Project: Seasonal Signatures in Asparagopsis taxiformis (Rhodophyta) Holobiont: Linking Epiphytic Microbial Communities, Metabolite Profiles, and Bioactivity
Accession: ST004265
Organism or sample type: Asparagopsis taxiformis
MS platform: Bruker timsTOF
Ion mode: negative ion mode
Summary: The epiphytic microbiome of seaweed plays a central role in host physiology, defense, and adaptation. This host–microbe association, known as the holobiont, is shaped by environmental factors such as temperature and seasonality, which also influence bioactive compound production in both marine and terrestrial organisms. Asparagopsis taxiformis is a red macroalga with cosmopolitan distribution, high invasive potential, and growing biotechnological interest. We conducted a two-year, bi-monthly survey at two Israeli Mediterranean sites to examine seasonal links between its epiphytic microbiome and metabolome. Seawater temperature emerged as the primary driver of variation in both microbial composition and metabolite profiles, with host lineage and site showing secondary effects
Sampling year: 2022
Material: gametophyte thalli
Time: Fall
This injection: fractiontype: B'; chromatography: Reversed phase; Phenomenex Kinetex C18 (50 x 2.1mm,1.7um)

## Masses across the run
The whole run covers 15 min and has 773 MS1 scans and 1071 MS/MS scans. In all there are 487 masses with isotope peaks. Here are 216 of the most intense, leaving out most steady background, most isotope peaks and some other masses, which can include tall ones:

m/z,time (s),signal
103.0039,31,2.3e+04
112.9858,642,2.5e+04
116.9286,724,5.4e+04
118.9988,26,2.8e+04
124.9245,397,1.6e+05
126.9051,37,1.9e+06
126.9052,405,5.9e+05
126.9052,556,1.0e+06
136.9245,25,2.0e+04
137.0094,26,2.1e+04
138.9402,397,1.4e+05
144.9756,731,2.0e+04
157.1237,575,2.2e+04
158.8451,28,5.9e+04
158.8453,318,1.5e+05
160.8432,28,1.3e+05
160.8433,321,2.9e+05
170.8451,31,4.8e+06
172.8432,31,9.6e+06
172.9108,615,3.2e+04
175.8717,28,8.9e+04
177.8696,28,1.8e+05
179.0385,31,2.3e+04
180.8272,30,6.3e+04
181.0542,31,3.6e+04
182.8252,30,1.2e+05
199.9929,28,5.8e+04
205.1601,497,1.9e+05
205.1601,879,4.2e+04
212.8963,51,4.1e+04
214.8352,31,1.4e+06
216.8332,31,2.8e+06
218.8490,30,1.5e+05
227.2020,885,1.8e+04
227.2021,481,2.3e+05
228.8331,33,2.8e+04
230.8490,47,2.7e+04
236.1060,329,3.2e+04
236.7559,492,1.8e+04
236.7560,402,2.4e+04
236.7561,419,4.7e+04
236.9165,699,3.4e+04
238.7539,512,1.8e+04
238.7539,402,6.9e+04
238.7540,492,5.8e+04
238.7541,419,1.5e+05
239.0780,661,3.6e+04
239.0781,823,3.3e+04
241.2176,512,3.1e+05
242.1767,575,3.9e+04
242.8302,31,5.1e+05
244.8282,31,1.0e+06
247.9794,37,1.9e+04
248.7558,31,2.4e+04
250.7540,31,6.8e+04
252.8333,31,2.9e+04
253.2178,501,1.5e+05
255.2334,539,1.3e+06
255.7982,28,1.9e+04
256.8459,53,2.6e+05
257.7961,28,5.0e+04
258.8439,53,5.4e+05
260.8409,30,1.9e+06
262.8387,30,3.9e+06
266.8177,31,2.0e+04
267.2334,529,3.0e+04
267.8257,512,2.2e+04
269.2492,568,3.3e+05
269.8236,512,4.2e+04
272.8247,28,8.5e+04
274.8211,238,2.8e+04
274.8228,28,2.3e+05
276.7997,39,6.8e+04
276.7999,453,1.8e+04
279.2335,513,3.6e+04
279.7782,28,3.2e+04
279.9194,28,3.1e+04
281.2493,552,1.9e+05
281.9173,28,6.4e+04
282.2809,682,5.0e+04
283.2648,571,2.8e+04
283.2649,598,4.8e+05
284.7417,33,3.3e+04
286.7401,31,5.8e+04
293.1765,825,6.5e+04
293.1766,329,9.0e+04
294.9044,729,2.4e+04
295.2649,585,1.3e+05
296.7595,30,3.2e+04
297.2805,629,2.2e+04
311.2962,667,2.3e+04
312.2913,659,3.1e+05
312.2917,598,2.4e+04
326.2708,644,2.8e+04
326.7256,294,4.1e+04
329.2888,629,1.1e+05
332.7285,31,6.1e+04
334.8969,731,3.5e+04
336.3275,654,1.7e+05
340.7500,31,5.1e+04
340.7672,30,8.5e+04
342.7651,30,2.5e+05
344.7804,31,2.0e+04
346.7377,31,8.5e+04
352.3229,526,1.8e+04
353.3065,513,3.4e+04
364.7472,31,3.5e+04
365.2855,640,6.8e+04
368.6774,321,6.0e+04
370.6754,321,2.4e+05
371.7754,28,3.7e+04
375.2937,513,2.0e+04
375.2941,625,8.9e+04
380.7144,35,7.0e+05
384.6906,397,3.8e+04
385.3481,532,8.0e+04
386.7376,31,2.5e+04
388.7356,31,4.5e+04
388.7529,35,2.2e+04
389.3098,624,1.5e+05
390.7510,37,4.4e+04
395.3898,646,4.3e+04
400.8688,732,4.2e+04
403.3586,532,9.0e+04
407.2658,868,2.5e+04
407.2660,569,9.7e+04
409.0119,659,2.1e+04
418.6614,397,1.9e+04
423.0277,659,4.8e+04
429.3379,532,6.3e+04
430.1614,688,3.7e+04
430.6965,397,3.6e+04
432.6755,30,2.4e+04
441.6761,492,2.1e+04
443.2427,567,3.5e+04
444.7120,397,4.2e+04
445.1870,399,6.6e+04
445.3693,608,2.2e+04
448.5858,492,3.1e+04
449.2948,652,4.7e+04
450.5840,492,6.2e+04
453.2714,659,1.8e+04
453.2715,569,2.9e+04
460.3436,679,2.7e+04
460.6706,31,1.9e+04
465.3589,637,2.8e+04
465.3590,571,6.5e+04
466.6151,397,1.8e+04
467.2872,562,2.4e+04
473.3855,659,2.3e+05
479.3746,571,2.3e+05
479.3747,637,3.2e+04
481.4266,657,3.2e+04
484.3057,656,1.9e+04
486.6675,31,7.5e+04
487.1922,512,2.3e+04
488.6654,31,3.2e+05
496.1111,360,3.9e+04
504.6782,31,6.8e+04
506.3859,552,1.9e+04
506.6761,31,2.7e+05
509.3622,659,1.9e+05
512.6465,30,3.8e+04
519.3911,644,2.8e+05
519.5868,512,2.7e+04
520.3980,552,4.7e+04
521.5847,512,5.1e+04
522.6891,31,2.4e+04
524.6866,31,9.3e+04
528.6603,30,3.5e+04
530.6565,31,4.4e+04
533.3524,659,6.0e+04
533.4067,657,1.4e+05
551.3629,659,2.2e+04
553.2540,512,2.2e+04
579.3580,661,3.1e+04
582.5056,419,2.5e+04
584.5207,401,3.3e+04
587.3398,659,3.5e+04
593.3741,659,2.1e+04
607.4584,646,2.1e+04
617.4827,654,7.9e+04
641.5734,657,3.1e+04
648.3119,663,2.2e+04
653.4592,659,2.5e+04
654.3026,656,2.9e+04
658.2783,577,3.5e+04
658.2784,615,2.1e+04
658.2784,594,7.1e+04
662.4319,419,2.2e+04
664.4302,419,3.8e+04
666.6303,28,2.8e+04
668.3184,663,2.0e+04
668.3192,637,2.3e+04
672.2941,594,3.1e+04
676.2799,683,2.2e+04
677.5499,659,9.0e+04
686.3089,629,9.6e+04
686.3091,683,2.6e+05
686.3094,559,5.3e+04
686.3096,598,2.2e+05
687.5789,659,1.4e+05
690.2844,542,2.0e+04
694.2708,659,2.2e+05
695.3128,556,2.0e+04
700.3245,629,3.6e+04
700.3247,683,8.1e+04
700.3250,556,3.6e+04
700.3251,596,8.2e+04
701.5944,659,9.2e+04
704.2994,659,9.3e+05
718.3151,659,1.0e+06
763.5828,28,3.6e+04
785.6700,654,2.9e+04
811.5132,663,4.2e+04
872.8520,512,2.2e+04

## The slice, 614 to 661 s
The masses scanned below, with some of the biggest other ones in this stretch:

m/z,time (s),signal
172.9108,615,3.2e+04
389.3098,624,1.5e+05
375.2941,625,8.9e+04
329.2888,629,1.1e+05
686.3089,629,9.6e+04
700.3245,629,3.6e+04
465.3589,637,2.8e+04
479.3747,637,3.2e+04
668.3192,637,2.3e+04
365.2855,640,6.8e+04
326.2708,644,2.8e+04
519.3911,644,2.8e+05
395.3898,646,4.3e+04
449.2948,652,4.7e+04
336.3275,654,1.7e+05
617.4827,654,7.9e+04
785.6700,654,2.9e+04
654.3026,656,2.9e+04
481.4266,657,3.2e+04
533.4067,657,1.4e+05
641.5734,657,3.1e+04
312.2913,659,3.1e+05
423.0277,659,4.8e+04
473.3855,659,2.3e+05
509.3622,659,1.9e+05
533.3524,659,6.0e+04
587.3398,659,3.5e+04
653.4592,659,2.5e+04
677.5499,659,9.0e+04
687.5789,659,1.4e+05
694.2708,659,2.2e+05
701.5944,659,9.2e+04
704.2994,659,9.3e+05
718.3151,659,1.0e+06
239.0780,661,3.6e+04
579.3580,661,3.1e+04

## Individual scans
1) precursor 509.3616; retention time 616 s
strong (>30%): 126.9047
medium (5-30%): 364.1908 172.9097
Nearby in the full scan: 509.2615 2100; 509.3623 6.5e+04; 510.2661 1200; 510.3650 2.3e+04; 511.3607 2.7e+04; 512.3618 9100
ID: Best ion formula, uncertain: C27H54ClO6-. Another ion of the same compound would help confirm this. Some main peaks are unassigned, so the spectrum may be mixed.

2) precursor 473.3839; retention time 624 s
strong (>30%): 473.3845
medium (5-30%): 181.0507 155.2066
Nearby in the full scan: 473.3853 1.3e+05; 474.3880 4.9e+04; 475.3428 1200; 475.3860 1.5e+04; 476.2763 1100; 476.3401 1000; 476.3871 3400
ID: Best ion formula, uncertain: C27H53O6-. A better scan would help confirm this.

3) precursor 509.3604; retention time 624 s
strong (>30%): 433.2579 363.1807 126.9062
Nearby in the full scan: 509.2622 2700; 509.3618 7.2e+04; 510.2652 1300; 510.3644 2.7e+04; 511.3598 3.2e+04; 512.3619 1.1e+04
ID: Best ion formula, uncertain: C27H54ClO6-. Another ion of the same compound would help confirm this. Some main peaks are unassigned, so the spectrum may be mixed.

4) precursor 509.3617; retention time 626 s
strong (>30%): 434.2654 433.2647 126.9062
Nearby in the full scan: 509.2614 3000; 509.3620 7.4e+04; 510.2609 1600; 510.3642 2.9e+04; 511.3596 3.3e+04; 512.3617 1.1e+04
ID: Best ion formula, uncertain: C27H54ClO6-. Another ion of the same compound would help confirm this. Some main peaks are unassigned, so the spectrum may be mixed.

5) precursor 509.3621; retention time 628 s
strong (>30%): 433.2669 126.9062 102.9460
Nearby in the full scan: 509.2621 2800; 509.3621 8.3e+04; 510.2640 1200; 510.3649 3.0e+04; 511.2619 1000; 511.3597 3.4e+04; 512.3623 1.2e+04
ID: Best ion formula, uncertain: C33H49O4-. A better scan would help confirm this. Some main peaks are unassigned, so the spectrum may be mixed.

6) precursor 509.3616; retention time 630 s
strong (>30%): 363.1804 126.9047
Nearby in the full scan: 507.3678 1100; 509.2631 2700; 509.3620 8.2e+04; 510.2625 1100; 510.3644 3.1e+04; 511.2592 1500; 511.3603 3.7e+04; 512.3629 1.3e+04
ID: Best ion formula, uncertain: C33H49O4-. A better scan would help confirm this. Some main peaks are unassigned, so the spectrum may be mixed.

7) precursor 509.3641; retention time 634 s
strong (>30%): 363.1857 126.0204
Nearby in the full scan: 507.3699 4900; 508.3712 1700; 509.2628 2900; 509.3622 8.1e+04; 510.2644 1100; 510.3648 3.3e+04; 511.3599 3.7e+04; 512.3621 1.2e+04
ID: Best ion formula, uncertain: C33H49O4-. A better scan would help confirm this. Some main peaks are unassigned, so the spectrum may be mixed.

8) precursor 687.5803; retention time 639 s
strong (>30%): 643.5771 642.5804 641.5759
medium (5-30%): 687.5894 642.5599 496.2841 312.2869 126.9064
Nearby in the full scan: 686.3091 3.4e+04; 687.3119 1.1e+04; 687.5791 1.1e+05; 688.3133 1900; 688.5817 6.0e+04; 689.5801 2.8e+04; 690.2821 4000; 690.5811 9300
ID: Likely inorganic or metal-containing ion.

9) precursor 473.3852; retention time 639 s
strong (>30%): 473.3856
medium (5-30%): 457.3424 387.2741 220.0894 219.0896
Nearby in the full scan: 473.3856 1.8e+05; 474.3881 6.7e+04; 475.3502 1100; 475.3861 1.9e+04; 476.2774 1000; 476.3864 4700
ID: Ion formula C27H53O6-; adduct and structure open. A better scan would help confirm this.

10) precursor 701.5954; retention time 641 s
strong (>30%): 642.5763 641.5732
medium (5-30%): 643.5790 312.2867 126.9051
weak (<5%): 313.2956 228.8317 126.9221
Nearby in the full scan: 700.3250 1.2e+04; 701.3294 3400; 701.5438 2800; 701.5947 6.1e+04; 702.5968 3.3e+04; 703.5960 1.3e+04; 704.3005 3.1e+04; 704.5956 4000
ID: Best ion formula, uncertain: C41H81O8-. Another ion of the same compound would help confirm this.
Peaks:
- m/z 641.5732 C39H77O6-

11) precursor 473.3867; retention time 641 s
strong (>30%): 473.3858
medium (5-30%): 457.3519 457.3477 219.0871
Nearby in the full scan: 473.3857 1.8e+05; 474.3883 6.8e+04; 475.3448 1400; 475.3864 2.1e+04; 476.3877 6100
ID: Ion formula C27H53O6-; adduct and structure open. A better scan would help confirm this.
Peaks:
- m/z 219.0871 C9H15O6-
- m/z 457.3519 C26H49O6-
- m/z 473.3858 C27H53O6- precursor

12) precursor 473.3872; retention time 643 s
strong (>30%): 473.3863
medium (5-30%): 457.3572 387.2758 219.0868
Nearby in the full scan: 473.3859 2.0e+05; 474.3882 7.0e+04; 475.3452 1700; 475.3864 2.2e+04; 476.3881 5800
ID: Ion formula C27H53O6-; adduct and structure open. A better scan would help confirm this.
Peaks:
- m/z 219.0868 C9H15O6-
- m/z 387.2758 C21H39O6-
- m/z 473.3863 C27H53O6- precursor

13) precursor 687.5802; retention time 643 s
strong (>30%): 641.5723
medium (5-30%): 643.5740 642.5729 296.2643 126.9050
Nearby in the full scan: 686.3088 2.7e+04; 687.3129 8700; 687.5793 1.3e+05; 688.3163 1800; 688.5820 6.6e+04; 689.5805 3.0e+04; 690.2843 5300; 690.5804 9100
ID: Appears at about the same time as scan 10, and the two masses fit one molecule, C39H78O6, as [M+CH3COO]- there and [M+HCOO]- here. Without that clue: Likely inorganic or metal-containing ion.

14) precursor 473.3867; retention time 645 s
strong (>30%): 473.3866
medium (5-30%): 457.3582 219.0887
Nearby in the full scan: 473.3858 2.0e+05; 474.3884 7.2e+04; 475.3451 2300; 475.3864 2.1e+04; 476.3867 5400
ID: Ion formula C27H53O6-; adduct and structure open. A better scan would help confirm this.

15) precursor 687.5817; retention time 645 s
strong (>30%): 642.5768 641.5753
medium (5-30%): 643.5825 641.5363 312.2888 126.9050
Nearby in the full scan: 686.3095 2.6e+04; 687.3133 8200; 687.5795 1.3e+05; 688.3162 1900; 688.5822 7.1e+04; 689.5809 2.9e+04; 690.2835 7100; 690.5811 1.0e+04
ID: Elutes with scan 10, and together they fit one molecule, C39H78O6, as [M+CH3COO]- there and [M+HCOO]- here. From this scan alone: Likely inorganic or metal-containing ion.

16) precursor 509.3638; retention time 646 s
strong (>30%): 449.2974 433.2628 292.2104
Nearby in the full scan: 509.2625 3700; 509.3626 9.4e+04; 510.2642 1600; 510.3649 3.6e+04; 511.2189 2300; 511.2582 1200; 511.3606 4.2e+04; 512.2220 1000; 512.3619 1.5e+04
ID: Best ion formula, uncertain: C33H49O4-. A better scan would help confirm this. Some main peaks are unassigned, so the spectrum may be mixed.

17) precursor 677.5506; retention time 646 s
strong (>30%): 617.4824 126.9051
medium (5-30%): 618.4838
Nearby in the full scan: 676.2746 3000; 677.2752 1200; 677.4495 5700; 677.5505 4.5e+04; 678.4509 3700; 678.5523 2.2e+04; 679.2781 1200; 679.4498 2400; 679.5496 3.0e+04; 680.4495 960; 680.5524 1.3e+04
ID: Elutes with scan 10, and together they fit one molecule, C39H78O6, as [M+CH3COO]- there and [M+Cl]- here. From this scan alone: Likely inorganic or metal-containing ion. A better scan would help confirm this.

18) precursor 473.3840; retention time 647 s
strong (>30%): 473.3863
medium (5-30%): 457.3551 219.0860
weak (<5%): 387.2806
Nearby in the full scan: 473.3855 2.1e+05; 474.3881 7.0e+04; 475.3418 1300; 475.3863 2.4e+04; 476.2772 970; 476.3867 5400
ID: Ion formula C27H53O6-; adduct and structure open. A better scan would help confirm this.

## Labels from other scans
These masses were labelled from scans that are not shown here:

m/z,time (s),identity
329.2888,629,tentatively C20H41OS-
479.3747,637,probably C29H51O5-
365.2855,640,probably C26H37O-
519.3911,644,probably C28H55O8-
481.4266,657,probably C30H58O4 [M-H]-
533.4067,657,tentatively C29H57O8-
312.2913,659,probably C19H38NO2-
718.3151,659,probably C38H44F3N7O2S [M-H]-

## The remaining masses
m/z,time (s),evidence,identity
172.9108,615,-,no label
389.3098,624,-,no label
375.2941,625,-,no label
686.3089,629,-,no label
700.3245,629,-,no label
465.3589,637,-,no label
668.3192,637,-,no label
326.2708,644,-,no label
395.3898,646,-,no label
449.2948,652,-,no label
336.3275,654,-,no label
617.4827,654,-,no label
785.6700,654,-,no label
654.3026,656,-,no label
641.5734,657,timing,probably [M-H]- of the molecule that gives 701.5944 (tentatively C39H78O6)
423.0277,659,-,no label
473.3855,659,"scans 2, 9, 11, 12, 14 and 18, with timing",probably [M-H]- of the molecule that gives 533.4067 (tentatively C27H54O6)
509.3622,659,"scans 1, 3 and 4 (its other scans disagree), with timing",probably [M+Cl]- of the molecule that gives 533.4067 (tentatively C27H54O6)
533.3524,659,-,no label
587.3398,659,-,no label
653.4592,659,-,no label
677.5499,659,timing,probably [M+Cl]- of the molecule that gives 701.5944 (tentatively C39H78O6)
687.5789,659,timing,probably [M+HCOO]- of the molecule that gives 701.5944 (tentatively C39H78O6)
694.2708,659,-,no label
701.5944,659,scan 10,"tentatively C41H81O8-, which with 641.5734, 687.5789 and 677.5499 fits [M+CH3COO]- of C39H78O6"
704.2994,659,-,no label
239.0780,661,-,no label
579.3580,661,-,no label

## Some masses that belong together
- At 657 s, 3 masses probably come from one molecule, C27H54O6: 533.4067 [M+CH3COO]-, 473.3855 [M-H]- and 509.3622 [M+Cl]-.
- At 659 s, 4 masses probably come from one molecule, C39H78O6: 701.5944 [M+CH3COO]-, 641.5734 [M-H]-, 687.5789 [M+HCOO]- and 677.5499 [M+Cl]-.